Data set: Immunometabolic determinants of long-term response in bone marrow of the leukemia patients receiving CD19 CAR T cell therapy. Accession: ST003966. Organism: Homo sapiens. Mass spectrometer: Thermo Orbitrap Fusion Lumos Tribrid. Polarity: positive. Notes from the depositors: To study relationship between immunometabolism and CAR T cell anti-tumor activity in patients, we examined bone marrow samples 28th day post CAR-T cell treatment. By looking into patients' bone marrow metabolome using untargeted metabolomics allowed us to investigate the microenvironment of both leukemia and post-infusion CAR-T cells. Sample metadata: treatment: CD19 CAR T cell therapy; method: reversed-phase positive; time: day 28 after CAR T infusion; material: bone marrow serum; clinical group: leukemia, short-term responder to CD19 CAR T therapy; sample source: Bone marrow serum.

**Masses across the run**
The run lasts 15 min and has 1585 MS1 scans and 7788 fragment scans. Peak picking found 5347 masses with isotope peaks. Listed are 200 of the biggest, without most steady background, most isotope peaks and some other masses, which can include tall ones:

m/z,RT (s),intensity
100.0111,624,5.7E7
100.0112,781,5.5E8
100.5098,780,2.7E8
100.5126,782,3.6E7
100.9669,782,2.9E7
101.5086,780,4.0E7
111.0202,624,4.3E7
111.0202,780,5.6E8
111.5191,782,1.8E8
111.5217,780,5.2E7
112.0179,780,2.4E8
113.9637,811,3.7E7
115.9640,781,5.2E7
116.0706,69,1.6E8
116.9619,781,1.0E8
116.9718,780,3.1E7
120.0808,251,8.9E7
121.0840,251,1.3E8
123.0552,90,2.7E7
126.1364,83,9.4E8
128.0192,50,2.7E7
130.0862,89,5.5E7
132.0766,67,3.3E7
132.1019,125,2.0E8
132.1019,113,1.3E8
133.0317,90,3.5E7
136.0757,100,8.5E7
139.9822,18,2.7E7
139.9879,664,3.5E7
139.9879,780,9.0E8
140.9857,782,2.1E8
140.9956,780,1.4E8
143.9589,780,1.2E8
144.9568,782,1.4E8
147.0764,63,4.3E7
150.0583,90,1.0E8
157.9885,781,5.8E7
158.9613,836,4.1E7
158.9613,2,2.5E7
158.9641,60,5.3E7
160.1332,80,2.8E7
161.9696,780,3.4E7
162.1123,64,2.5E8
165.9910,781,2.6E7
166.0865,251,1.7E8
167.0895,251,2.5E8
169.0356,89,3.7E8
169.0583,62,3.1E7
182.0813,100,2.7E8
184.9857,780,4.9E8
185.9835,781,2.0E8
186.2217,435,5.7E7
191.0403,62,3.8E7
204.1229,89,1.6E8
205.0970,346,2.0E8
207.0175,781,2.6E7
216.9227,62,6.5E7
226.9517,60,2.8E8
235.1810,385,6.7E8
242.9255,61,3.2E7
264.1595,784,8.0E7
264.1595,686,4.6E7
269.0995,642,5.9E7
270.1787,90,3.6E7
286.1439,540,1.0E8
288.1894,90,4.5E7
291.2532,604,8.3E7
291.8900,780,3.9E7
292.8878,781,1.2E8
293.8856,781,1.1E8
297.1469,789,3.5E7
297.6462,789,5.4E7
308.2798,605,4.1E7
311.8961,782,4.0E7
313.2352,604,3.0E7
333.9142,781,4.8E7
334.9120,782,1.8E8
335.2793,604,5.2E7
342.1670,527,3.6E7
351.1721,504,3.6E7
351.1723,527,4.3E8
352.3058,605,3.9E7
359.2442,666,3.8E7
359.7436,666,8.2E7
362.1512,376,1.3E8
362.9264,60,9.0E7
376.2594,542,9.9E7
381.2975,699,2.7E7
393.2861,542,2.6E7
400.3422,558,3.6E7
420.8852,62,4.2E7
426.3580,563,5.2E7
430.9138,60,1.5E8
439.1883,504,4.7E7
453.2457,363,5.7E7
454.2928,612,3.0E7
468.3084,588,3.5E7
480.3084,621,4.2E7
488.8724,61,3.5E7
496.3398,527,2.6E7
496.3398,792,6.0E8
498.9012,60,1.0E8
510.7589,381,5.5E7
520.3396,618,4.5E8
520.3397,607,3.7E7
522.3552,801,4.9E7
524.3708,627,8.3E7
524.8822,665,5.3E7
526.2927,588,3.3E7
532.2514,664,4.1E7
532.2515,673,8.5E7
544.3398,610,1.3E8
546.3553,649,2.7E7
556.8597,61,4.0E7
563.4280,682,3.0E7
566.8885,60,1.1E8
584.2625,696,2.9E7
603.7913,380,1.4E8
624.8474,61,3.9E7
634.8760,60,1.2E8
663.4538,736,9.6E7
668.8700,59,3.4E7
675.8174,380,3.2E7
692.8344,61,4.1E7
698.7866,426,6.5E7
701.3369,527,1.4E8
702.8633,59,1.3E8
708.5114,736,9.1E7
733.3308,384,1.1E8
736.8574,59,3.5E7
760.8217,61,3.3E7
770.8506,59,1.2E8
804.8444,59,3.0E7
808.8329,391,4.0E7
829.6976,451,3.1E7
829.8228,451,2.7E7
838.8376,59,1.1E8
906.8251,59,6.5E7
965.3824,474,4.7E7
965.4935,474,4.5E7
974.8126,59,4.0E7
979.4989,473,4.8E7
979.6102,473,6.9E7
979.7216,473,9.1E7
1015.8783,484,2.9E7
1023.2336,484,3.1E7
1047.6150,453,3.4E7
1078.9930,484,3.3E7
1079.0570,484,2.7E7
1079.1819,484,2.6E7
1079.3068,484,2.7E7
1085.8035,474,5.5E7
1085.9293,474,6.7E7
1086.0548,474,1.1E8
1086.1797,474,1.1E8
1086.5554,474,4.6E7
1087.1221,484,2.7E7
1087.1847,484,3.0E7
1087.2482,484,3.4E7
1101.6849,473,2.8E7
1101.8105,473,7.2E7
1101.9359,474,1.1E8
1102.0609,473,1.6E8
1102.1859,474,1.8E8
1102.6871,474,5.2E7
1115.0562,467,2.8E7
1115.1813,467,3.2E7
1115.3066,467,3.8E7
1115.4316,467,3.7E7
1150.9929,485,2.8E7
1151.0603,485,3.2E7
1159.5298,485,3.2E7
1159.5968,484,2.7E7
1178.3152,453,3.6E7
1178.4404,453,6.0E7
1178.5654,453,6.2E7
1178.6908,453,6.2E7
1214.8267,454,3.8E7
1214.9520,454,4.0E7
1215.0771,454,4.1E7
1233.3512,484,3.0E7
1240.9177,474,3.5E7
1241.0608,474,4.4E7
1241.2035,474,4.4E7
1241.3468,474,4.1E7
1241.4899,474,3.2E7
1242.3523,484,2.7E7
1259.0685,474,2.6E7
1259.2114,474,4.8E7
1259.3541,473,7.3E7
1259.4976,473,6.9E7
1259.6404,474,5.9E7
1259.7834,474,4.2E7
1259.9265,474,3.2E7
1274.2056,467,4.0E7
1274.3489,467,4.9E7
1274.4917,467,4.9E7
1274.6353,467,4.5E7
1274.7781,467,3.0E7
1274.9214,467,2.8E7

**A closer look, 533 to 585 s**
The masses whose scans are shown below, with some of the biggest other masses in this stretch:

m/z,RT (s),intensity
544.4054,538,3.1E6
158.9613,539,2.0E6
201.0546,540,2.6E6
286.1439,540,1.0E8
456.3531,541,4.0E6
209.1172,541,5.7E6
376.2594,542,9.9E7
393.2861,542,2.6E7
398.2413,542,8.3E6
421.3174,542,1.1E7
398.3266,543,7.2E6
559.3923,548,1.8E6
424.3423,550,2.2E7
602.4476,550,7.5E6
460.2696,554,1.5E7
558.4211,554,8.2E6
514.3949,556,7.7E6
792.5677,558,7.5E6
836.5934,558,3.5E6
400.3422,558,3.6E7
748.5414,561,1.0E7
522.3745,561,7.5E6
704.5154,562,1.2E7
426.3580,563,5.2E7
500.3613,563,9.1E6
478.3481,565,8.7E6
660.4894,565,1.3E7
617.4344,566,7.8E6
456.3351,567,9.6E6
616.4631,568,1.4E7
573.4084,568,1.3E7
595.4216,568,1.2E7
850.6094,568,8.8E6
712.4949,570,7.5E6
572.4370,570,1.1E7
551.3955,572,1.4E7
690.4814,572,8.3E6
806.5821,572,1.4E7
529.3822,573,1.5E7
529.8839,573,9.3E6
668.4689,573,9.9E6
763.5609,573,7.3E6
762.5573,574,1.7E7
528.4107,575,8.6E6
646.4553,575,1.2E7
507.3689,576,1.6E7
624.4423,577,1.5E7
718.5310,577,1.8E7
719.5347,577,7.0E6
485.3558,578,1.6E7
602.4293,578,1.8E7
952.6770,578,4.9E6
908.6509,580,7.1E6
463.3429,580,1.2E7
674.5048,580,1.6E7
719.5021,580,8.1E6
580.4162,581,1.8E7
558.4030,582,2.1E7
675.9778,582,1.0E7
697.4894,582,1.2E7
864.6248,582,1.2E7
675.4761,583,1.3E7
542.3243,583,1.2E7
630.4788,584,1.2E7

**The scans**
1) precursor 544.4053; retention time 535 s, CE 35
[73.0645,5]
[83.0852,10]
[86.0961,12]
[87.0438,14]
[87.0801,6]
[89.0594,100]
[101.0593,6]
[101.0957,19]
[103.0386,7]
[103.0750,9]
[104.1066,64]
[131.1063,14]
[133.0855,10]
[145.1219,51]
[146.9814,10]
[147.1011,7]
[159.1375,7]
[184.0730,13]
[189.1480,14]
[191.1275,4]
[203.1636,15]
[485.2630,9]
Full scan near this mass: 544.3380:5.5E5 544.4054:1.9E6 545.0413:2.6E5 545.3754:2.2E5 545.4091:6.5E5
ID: Best ion formula, uncertain: C26H58NO10+. Estimated probability 0.72.
Annotated peaks:
203.1636 C11H23O3+
191.1275 C9H19O4+
189.1480 C10H21O3+
159.1375 C9H19O2+
147.1011 C7H15O3+
145.1219 C8H17O2+
133.0855 C6H13O3+
131.1063 C7H15O2+
103.0750 C5H11O2+
103.0386 C4H7O3+
101.0957 C6H13O+
101.0593 C5H9O2+
89.0594 C4H9O2+
87.0801 C5H11O+
87.0438 C4H7O2+
83.0852 C6H11+
73.0645 C4H9O+

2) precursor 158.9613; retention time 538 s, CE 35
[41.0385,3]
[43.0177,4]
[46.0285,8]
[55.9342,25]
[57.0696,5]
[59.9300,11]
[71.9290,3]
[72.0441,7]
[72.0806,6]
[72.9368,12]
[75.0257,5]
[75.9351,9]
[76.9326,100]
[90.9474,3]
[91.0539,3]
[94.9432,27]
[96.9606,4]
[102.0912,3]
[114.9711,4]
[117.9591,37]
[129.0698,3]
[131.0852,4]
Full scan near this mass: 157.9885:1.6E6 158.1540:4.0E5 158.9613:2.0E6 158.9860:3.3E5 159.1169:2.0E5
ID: Not annotated.

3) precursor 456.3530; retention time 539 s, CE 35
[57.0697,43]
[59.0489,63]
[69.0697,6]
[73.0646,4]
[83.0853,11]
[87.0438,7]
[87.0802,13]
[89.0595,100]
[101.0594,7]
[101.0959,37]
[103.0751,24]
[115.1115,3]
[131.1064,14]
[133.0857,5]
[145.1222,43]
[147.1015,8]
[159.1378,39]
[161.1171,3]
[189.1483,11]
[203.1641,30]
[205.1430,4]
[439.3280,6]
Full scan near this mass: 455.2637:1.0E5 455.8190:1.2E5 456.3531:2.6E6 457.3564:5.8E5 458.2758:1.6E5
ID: Ion C22H50NO8+, likely [M+NH4]+ of C22H46O8; structure open. Estimated probability 0.96. Likely class: Organooxygen compounds.
Annotated peaks:
203.1641 C11H23O3+
189.1483 C10H21O3+
159.1378 C9H19O2+
147.1015 C7H15O3+
145.1222 C8H17O2+
133.0857 C6H13O3+
131.1064 C7H15O2+
103.0751 C5H11O2+
101.0959 C6H13O+
101.0594 C5H9O2+
89.0595 C4H9O2+
87.0802 C5H11O+
87.0438 C4H7O2+
83.0853 C6H11+
73.0646 C4H9O+
69.0697 C5H9+
59.0489 C3H7O+
57.0697 C4H9+

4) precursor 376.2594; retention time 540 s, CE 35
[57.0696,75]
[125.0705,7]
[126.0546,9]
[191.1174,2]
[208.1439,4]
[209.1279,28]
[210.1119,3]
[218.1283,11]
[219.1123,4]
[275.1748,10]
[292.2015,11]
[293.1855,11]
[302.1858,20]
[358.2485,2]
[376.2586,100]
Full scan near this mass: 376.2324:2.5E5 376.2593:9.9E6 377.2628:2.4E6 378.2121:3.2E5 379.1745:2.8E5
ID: Composition C21H34N3O3+; not identified further. Estimated probability 0.97.
Annotated peaks:
376.2586 C21H34N3O3+ precursor
302.1858 C17H24N3O2+ loss of C4H10O
293.1855 C16H25N2O3+ loss of C5H9N
292.2015 C16H26N3O2+ loss of C5H8O
275.1748 C16H23N2O2+ loss of C5H11NO
219.1123 C12H15N2O2+ loss of C9H19NO
218.1283 C12H16N3O+ loss of C9H18O2
209.1279 C11H17N2O2+ loss of C10H17NO
208.1439 C11H18N3O+ loss of C10H16O2
126.0546 C6H8NO2+
125.0705 C6H9N2O+
57.0696 C4H9+

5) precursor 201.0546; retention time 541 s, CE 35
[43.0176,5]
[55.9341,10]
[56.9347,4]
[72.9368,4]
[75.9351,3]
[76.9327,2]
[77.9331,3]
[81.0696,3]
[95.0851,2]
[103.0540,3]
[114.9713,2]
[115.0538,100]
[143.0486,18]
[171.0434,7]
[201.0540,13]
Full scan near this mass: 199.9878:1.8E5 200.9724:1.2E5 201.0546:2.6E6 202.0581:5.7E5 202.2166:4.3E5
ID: Tentatively Piperic Acid, O=C(O)C=CC=Cc1ccc2c(c1)OCO2 (C12H10O4, [M+H-H2O]+). Estimated probability 0.62.
Ranked candidates for C12H10O4 [M+H-H2O]+:
0.62 Piperic Acid, O=C(O)C=CC=Cc1ccc2c(c1)OCO2
0.04 [5-(1,3-benzodioxol-5-yl)furan-2-yl]methanol, OCc1ccc(-c2ccc3c(c2)OCO3)o1
0.34 not listed
Annotated peaks:
201.0540 C12H9O3+ precursor
171.0434 C11H7O2+ loss of CH2O
143.0486 C10H7O+ loss of C2H2O2
115.0538 C9H7+ loss of C3H2O3
43.0176 C2H3O+ loss of C10H6O2

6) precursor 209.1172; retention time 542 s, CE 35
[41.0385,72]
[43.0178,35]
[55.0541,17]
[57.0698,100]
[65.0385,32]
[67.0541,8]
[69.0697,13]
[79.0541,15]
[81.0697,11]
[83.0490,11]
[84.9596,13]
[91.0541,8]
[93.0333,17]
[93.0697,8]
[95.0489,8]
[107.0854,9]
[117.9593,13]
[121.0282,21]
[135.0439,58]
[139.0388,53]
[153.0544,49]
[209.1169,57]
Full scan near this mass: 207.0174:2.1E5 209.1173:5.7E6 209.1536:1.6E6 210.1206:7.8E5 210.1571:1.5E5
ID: Composition C12H17O3+; not identified further. Estimated probability 0.99.
Annotated peaks:
209.1169 C12H17O3+ precursor
153.0544 C8H9O3+ loss of C4H8
139.0388 C7H7O3+ loss of C5H10
135.0439 C8H7O2+ loss of C4H10O
121.0282 C7H5O2+ loss of C5H12O
107.0854 C8H11+ loss of C4H6O3
95.0489 C6H7O+ loss of C6H10O2
93.0697 C7H9+ loss of C5H8O3
93.0333 C6H5O+ loss of C6H12O2
91.0541 C7H7+ loss of C5H10O3
83.0490 C5H7O+ loss of C7H10O2
81.0697 C6H9+ loss of C6H8O3
79.0541 C6H7+ loss of C6H10O3
69.0697 C5H9+ loss of C7H8O3
67.0541 C5H7+ loss of C7H10O3
65.0385 C5H5+ loss of C7H12O3
57.0698 C4H9+ loss of C8H8O3
55.0541 C4H7+ loss of C8H10O3
43.0178 C2H3O+ loss of C10H14O2
41.0385 C3H5+ loss of C9H12O3

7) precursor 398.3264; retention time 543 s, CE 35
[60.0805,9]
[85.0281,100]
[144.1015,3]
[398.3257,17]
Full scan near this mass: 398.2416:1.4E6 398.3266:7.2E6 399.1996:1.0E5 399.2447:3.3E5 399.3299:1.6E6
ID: Composition C23H44NO4+; not identified further. Estimated probability 1.00. Likely class: Fatty Acyls.
Annotated peaks:
398.3257 C23H44NO4+ precursor
85.0281 C4H5O2+
60.0805 C3H10N+

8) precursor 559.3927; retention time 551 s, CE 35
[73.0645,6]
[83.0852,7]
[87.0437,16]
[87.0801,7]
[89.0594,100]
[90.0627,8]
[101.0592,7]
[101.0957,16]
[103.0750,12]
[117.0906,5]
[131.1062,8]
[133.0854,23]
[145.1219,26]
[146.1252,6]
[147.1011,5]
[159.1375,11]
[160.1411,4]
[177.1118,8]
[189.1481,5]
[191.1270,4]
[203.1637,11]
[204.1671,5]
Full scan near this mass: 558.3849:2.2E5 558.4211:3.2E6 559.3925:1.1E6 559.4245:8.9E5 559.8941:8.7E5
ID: By mass alone: 159.1375 C9H19O2+, 147.1011 C7H15O3+, 145.1219 C8H17O2+, 133.0854 C6H13O3+, 131.1062 C7H15O2+, 103.0750 C5H11O2+, 101.0957 C6H13O+, 101.0592 C5H9O2+, 89.0594 C4H9O2+, 87.0801 C5H11O+, 87.0437 C4H7O2+, 83.0852 C6H11+, 73.0645 C4H9O+. Commonly read as 133.0854 (polyethylene glycol unit), 89.0594 (polyethylene glycol unit), though other structures fit. The spectrum may be mixed.

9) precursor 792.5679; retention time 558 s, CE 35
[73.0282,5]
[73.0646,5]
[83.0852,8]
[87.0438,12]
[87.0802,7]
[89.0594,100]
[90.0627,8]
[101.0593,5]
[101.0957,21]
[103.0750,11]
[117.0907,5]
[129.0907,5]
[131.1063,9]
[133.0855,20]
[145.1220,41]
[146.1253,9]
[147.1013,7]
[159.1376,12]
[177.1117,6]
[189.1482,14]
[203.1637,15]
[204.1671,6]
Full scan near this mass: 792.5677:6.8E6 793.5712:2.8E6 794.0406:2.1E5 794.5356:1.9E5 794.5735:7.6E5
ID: By mass alone: 159.1376 C9H19O2+, 147.1013 C7H15O3+, 145.1220 C8H17O2+, 133.0855 C6H13O3+, 131.1063 C7H15O2+, 117.0907 C6H13O2+, 103.0750 C5H11O2+, 101.0957 C6H13O+, 101.0593 C5H9O2+, 89.0594 C4H9O2+, 87.0802 C5H11O+, 87.0438 C4H7O2+, 83.0852 C6H11+. Commonly read as 133.0855 (polyethylene glycol unit), 89.0594 (polyethylene glycol unit), though other structures fit.

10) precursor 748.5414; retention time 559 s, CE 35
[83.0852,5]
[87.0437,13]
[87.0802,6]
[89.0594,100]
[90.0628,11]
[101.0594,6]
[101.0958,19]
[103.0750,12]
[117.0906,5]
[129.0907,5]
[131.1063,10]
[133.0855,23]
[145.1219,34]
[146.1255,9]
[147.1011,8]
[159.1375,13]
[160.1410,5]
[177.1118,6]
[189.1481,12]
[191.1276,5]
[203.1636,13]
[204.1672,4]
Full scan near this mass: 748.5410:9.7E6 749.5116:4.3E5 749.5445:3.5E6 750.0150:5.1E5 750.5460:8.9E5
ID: Ion C36H78NO14+, likely [M+NH4]+ of C36H74O14; structure open. Estimated probability 0.80.
Annotated peaks:
203.1636 C11H23O3+
191.1276 C9H19O4+
189.1481 C10H21O3+
177.1118 C8H17O4+
159.1375 C9H19O2+
147.1011 C7H15O3+
145.1219 C8H17O2+
133.0855 C6H13O3+
131.1063 C7H15O2+
129.0907 C7H13O2+
117.0906 C6H13O2+
103.0750 C5H11O2+
101.0958 C6H13O+
101.0594 C5H9O2+
89.0594 C4H9O2+
87.0802 C5H11O+
87.0437 C4H7O2+
83.0852 C6H11+

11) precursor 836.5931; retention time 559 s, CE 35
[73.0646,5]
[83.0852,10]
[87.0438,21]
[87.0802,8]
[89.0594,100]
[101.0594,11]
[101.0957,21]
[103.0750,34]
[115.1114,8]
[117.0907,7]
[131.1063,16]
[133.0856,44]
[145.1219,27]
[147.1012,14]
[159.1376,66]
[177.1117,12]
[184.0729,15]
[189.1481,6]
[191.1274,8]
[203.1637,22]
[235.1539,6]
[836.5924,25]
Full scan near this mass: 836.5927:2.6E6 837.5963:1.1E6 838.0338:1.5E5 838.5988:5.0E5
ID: Ion C40H86NO16+, likely [M+NH4]+ of C40H82O16; structure open. Estimated probability 0.80. Likely class: Organooxygen compounds.
Annotated peaks:
836.5924 C40H86NO16+ precursor
235.1539 C11H23O5+
203.1637 C11H23O3+
191.1274 C9H19O4+
189.1481 C10H21O3+
177.1117 C8H17O4+
159.1376 C9H19O2+
147.1012 C7H15O3+
145.1219 C8H17O2+
133.0856 C6H13O3+
131.1063 C7H15O2+
117.0907 C6H13O2+
115.1114 C7H15O+
103.0750 C5H11O2+
101.0957 C6H13O+
101.0594 C5H9O2+
89.0594 C4H9O2+
87.0802 C5H11O+
87.0438 C4H7O2+
83.0852 C6H11+
73.0646 C4H9O+

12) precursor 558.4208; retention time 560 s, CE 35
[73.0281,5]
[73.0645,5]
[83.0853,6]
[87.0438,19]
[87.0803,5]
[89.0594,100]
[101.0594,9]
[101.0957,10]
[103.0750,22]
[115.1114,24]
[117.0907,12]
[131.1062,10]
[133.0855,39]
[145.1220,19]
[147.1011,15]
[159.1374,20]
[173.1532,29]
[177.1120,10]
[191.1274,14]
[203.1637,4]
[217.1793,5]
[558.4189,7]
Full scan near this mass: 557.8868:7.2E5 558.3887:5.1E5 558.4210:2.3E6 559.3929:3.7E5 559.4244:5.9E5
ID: Best ion formula, uncertain: C27H60NO10+. Estimated probability 0.51.
Annotated peaks:
558.4189 C27H60NO10+ precursor
217.1793 C12H25O3+
203.1637 C11H23O3+
191.1274 C9H19O4+
177.1120 C8H17O4+
173.1532 C10H21O2+
159.1374 C9H19O2+
147.1011 C7H15O3+
145.1220 C8H17O2+
133.0855 C6H13O3+
131.1062 C7H15O2+
117.0907 C6H13O2+
115.1114 C7H15O+
103.0750 C5H11O2+
101.0957 C6H13O+
101.0594 C5H9O2+
89.0594 C4H9O2+
87.0803 C5H11O+
87.0438 C4H7O2+
83.0853 C6H11+
73.0645 C4H9O+
73.0281 C3H5O2+

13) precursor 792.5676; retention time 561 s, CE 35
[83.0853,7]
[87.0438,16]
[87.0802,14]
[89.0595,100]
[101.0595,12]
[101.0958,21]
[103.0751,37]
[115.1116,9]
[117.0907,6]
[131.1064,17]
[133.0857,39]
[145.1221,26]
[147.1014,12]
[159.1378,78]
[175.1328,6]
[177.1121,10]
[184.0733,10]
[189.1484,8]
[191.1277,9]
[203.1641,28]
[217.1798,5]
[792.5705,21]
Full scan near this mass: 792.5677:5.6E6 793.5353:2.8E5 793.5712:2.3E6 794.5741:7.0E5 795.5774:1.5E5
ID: By mass alone: 159.1378 C9H19O2+, 147.1014 C7H15O3+, 145.1221 C8H17O2+, 133.0857 C6H13O3+, 131.1064 C7H15O2+, 117.0907 C6H13O2+, 115.1116 C7H15O+, 103.0751 C5H11O2+, 101.0958 C6H13O+, 101.0595 C5H9O2+, 89.0595 C4H9O2+, 87.0802 C5H11O+, 87.0438 C4H7O2+, 83.0853 C6H11+. Commonly read as 133.0857 (polyethylene glycol unit), 89.0595 (polyethylene glycol unit), though other structures fit.

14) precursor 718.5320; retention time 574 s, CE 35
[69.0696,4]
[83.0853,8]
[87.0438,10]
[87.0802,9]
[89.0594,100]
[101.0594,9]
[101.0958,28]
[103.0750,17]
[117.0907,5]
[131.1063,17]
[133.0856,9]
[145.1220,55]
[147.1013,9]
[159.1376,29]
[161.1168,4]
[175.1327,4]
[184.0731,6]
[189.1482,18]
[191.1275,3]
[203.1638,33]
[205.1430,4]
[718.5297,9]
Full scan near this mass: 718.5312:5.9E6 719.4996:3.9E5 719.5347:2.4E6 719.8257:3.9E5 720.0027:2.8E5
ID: Tentatively CCCCCCCCCCCOCCOCCOCCOCCOCCOCCOCCOCCOCCOCCOCCOCCO or a related isomer (C35H72O13, [M+NH4]+). Estimated probability 0.51.
Annotated peaks:
718.5297 C35H76NO13+ precursor
203.1638 C11H23O3+
189.1482 C10H21O3+
159.1376 C9H19O2+
147.1013 C7H15O3+
145.1220 C8H17O2+
133.0856 C6H13O3+
131.1063 C7H15O2+
117.0907 C6H13O2+
103.0750 C5H11O2+
101.0958 C6H13O+
101.0594 C5H9O2+
89.0594 C4H9O2+
87.0802 C5H11O+
87.0438 C4H7O2+
83.0853 C6H11+

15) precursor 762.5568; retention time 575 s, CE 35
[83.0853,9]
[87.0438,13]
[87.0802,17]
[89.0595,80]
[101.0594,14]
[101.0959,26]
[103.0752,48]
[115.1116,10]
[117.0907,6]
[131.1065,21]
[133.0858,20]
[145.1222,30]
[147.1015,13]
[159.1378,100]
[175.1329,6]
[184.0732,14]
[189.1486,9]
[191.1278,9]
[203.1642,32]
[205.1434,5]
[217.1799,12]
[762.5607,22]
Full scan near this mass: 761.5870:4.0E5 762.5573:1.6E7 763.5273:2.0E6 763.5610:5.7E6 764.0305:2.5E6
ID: Best ion formula, uncertain: C37H80NO14+. Estimated probability 0.78.
Annotated peaks:
762.5607 C37H80NO14+ precursor
217.1799 C12H25O3+
205.1434 C10H21O4+
203.1642 C11H23O3+
191.1278 C9H19O4+
189.1486 C10H21O3+
175.1329 C9H19O3+
159.1378 C9H19O2+
147.1015 C7H15O3+
145.1222 C8H17O2+
133.0858 C6H13O3+
131.1065 C7H15O2+
117.0907 C6H13O2+
115.1116 C7H15O+
103.0752 C5H11O2+
101.0959 C6H13O+
101.0594 C5H9O2+
89.0595 C4H9O2+
87.0802 C5H11O+
87.0438 C4H7O2+
83.0853 C6H11+

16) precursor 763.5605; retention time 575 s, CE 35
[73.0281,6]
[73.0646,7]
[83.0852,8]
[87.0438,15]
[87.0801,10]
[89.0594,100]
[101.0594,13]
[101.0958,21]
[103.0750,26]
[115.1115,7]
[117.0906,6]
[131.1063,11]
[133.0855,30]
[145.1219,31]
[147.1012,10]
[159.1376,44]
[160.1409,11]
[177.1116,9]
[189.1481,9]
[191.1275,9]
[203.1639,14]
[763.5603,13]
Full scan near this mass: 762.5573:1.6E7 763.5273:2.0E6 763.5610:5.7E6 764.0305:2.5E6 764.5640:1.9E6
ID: Best ion formula, uncertain: C37H80NO14+. The selected precursor is its M+1 isotope peak. Estimated probability 0.76.

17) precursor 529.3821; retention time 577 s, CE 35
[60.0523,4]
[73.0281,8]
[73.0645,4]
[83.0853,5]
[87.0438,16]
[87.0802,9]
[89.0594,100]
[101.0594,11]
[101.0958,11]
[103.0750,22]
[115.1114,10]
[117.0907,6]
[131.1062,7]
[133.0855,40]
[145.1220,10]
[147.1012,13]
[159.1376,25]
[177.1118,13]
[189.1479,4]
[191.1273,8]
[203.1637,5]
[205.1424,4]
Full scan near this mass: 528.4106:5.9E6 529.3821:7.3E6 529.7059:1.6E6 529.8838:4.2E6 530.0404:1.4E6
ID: Likely multiply charged ion. This ion alone may not settle the call. Estimated probability 0.90. The spectrum may be mixed.

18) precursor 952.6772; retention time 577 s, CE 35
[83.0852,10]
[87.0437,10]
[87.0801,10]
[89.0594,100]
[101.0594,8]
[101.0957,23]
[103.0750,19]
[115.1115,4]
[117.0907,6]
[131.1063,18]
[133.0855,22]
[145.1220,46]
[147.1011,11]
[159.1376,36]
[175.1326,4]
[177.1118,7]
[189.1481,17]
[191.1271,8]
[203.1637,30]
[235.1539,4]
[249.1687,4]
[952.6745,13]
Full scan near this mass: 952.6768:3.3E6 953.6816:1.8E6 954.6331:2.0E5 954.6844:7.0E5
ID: By mass alone: 159.1376 C9H19O2+, 147.1011 C7H15O3+, 145.1220 C8H17O2+, 133.0855 C6H13O3+, 131.1063 C7H15O2+, 117.0907 C6H13O2+, 103.0750 C5H11O2+, 101.0957 C6H13O+, 101.0594 C5H9O2+, 89.0594 C4H9O2+, 87.0801 C5H11O+, 87.0437 C4H7O2+, 83.0852 C6H11+. Commonly read as 133.0855 (polyethylene glycol unit), 89.0594 (polyethylene glycol unit), though other structures fit.

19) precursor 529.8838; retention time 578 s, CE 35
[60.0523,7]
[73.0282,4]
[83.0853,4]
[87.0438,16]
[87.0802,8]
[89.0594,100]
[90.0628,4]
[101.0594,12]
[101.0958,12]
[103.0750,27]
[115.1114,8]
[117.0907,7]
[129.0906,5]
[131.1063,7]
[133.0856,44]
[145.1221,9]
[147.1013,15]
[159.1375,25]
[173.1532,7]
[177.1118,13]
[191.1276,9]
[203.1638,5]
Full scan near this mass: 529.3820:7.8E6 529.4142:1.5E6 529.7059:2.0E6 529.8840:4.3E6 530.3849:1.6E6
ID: By mass alone: 173.1532 C10H21O2+, 159.1375 C9H19O2+, 147.1013 C7H15O3+, 145.1221 C8H17O2+, 133.0856 C6H13O3+, 131.1063 C7H15O2+, 117.0907 C6H13O2+, 115.1114 C7H15O+, 103.0750 C5H11O2+, 101.0958 C6H13O+, 101.0594 C5H9O2+, 89.0594 C4H9O2+, 87.0802 C5H11O+, 87.0438 C4H7O2+. Commonly read as 133.0856 (polyethylene glycol unit), 89.0594 (polyethylene glycol unit), though other structures fit. The spectrum may be mixed.

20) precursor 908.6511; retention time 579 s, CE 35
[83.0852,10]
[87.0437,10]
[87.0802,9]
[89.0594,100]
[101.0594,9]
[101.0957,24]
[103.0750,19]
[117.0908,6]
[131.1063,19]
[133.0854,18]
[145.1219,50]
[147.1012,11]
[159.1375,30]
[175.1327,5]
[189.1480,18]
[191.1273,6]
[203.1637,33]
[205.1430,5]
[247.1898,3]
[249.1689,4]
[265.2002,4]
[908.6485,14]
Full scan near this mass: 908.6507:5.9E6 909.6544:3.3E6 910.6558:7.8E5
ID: By mass alone: 159.1375 C9H19O2+, 147.1012 C7H15O3+, 145.1219 C8H17O2+, 133.0854 C6H13O3+, 131.1063 C7H15O2+, 117.0908 C6H13O2+, 103.0750 C5H11O2+, 101.0957 C6H13O+, 101.0594 C5H9O2+, 89.0594 C4H9O2+, 87.0802 C5H11O+, 87.0437 C4H7O2+, 83.0852 C6H11+. Commonly read as 133.0854 (polyethylene glycol unit), 89.0594 (polyethylene glycol unit), though other structures fit.

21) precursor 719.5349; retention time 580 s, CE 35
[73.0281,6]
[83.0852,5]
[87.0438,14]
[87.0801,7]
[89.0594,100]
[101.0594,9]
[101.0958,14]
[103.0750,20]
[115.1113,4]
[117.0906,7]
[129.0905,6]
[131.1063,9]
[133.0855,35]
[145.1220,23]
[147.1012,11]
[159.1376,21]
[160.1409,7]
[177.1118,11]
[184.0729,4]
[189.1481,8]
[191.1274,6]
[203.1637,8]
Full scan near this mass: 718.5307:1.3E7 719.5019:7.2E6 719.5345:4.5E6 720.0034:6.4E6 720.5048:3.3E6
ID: Ion C35H76NO13+, likely [M+NH4]+ of C35H72O13; structure open. Estimated probability 0.83. Likely class: Organooxygen compounds. The selected precursor is its M+1 isotope peak. The spectrum may be mixed.

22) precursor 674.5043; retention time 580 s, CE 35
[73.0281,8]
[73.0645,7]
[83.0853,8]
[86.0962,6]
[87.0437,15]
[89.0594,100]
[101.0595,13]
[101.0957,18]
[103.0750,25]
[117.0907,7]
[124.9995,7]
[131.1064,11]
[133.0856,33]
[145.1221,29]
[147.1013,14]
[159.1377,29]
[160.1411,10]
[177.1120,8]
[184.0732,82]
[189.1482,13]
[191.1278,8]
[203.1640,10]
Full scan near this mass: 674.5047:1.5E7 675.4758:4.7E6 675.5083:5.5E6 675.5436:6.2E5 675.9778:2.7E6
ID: By mass alone: 159.1377 C9H19O2+, 147.1013 C7H15O3+, 145.1221 C8H17O2+, 133.0856 C6H13O3+, 131.1064 C7H15O2+, 117.0907 C6H13O2+, 103.0750 C5H11O2+, 101.0957 C6H13O+, 101.0595 C5H9O2+, 89.0594 C4H9O2+, 87.0437 C4H7O2+, 86.0962 C5H12N+, 83.0853 C6H11+, 73.0645 C4H9O+, 73.0281 C3H5O2+. Commonly read as 133.0856 (polyethylene glycol unit), 89.0594 (polyethylene glycol unit), though other structures fit.

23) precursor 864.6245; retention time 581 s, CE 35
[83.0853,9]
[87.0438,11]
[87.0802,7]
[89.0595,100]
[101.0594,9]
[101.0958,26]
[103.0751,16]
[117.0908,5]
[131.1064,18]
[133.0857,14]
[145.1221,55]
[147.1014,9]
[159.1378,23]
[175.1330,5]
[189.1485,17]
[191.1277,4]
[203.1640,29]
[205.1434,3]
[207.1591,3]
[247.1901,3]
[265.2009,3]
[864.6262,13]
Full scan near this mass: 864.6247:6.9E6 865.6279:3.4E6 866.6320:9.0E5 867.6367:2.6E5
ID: By mass alone: 159.1378 C9H19O2+, 147.1014 C7H15O3+, 145.1221 C8H17O2+, 133.0857 C6H13O3+, 131.1064 C7H15O2+, 117.0908 C6H13O2+, 103.0751 C5H11O2+, 101.0958 C6H13O+, 101.0594 C5H9O2+, 89.0595 C4H9O2+, 87.0802 C5H11O+, 87.0438 C4H7O2+, 83.0853 C6H11+. Commonly read as 89.0595 (polyethylene glycol unit), though other structures fit.

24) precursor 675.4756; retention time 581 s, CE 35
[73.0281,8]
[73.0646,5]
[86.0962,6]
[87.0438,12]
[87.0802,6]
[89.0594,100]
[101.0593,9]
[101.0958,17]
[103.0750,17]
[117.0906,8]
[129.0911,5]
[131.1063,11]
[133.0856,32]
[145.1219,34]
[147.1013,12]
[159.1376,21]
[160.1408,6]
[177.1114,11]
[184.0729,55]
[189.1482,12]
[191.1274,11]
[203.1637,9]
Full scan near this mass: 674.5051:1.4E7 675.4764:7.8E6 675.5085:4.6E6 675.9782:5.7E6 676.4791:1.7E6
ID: Likely multiply charged ion. This ion alone may not settle the call. Estimated probability 0.90. The spectrum may be mixed.

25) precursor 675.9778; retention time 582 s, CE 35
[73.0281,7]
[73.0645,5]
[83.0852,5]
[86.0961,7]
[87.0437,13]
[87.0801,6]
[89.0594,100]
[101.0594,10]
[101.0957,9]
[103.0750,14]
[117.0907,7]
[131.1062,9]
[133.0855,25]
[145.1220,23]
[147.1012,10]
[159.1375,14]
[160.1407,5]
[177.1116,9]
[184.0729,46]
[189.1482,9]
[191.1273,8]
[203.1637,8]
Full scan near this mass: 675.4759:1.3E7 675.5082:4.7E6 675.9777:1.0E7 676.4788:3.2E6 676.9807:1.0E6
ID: By mass alone: 159.1375 C9H19O2+, 147.1012 C7H15O3+, 145.1220 C8H17O2+, 133.0855 C6H13O3+, 131.1062 C7H15O2+, 117.0907 C6H13O2+, 103.0750 C5H11O2+, 101.0957 C6H13O+, 101.0594 C5H9O2+, 89.0594 C4H9O2+, 87.0801 C5H11O+, 87.0437 C4H7O2+, 86.0961 C5H12N+, 83.0852 C6H11+, 73.0645 C4H9O+, 73.0281 C3H5O2+. Commonly read as 133.0855 (polyethylene glycol unit), 89.0594 (polyethylene glycol unit), though other structures fit. The spectrum may be mixed.

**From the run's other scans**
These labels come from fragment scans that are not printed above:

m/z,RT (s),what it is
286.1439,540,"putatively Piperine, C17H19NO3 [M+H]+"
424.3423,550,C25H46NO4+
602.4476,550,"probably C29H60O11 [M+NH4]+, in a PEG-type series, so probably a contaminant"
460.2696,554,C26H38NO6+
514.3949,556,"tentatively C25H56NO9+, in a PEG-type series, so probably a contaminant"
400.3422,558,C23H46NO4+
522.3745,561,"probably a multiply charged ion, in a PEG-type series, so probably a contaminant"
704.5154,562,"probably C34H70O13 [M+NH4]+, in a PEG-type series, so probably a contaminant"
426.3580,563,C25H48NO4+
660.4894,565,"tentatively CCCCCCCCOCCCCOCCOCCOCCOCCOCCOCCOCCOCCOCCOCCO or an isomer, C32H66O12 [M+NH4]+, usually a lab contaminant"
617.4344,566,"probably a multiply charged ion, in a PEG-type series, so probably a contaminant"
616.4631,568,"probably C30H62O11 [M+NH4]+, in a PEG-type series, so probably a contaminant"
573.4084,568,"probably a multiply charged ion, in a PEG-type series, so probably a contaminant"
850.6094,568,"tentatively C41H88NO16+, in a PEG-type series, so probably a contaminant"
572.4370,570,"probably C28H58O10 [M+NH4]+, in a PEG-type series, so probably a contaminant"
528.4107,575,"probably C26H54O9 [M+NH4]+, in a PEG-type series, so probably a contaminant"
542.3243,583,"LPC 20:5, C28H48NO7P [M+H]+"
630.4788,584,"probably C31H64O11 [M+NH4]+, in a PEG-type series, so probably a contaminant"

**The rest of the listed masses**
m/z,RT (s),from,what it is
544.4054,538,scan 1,tentatively C26H58NO10+
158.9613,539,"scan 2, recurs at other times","unlabelled (perhaps background, or a peak's tail)"
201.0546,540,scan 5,"tentatively Piperic Acid, C12H10O4 [M+H-H2O]+"
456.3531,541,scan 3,probably C22H46O8 [M+NH4]+
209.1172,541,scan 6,C12H17O3+
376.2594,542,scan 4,"C21H34N3O3+, which with 398.2413 and 393.2861 fits [M+H]+ of C21H33N3O3"
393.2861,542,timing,probably [M+NH4]+ of the molecule that gives 376.2594 (C21H33N3O3)
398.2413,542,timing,probably [M+Na]+ of the molecule that gives 376.2594 (C21H33N3O3)
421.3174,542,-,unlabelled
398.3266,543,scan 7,C23H44NO4+
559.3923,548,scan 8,unlabelled
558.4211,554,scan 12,"tentatively C27H60NO10+, in a PEG-type series, so probably a contaminant"
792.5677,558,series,"probably a PEG-type polymer or detergent, in a series with steps of C2H4O"
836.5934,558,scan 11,probably C40H82O16 [M+NH4]+
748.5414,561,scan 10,"probably C36H74O14 [M+NH4]+, in a PEG-type series, so probably a contaminant"
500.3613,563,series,"probably a PEG-type polymer or detergent, in a series with steps of C2H4O"
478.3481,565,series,"probably a PEG-type polymer or detergent, in a series with steps of C2H4O"
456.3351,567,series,"probably a PEG-type polymer or detergent, in a series with steps of C2H4O"
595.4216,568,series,"probably a PEG-type polymer or detergent, in a series with steps of C2H4O"
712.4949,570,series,"probably a PEG-type polymer or detergent, in a series with steps of C2H4O"
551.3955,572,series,"probably a PEG-type polymer or detergent, in a series with steps of C2H4O"
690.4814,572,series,"probably a PEG-type polymer or detergent, in a series with steps of C2H4O"
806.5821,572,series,"probably a PEG-type polymer or detergent, in a series with steps of C2H4O"
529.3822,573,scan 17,"probably a multiply charged ion, in a PEG-type series, so probably a contaminant"
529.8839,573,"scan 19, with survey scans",probably an isotope peak of 529.3822
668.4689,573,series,"probably a PEG-type polymer or detergent, in a series with steps of C2H4O"
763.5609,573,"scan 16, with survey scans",probably an isotope peak of 762.5573
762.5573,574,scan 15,"tentatively C37H80NO14+, in a PEG-type series, so probably a contaminant"
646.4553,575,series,"probably a PEG-type polymer or detergent, in a series with steps of C2H4O"
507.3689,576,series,"probably a PEG-type polymer or detergent, in a series with steps of C2H4O"
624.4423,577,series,"probably a PEG-type polymer or detergent, in a series with steps of C2H4O"
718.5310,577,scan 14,"tentatively CCCCCCCCCCCOCCOCCOCCOCCOCCOCCOCCOCCOCCOCCOCCOCCO or an isomer, C35H72O13 [M+NH4]+, usually a lab contaminant"
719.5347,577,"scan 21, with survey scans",probably an isotope peak of 718.5310
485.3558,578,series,"probably a PEG-type polymer or detergent, in a series with steps of C2H4O"
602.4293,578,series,"probably a PEG-type polymer or detergent, in a series with steps of C2H4O"
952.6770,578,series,"probably a PEG-type polymer or detergent, in a series with steps of C2H4O"
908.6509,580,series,"probably a PEG-type polymer or detergent, in a series with steps of C2H4O"
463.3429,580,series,"probably a PEG-type polymer or detergent, in a series with steps of C2H4O"
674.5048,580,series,"probably a PEG-type polymer or detergent, in a series with steps of C2H4O"
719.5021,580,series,"probably a PEG-type polymer or detergent, in a series with steps of C2H4O"
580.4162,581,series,"probably a PEG-type polymer or detergent, in a series with steps of C2H4O"
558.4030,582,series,"probably a PEG-type polymer or detergent, in a series with steps of C2H4O"
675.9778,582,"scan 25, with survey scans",probably an isotope peak of 675.4761
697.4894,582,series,"probably a PEG-type polymer or detergent, in a series with steps of C2H4O"
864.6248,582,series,"probably a PEG-type polymer or detergent, in a series with steps of C2H4O"
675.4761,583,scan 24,"probably a multiply charged ion, in a PEG-type series, so probably a contaminant"

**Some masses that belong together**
- At 542 s, 3 masses probably come from one molecule, C21H33N3O3: 376.2594 [M+H]+, 398.2413 [M+Na]+ and 393.2861 [M+NH4]+.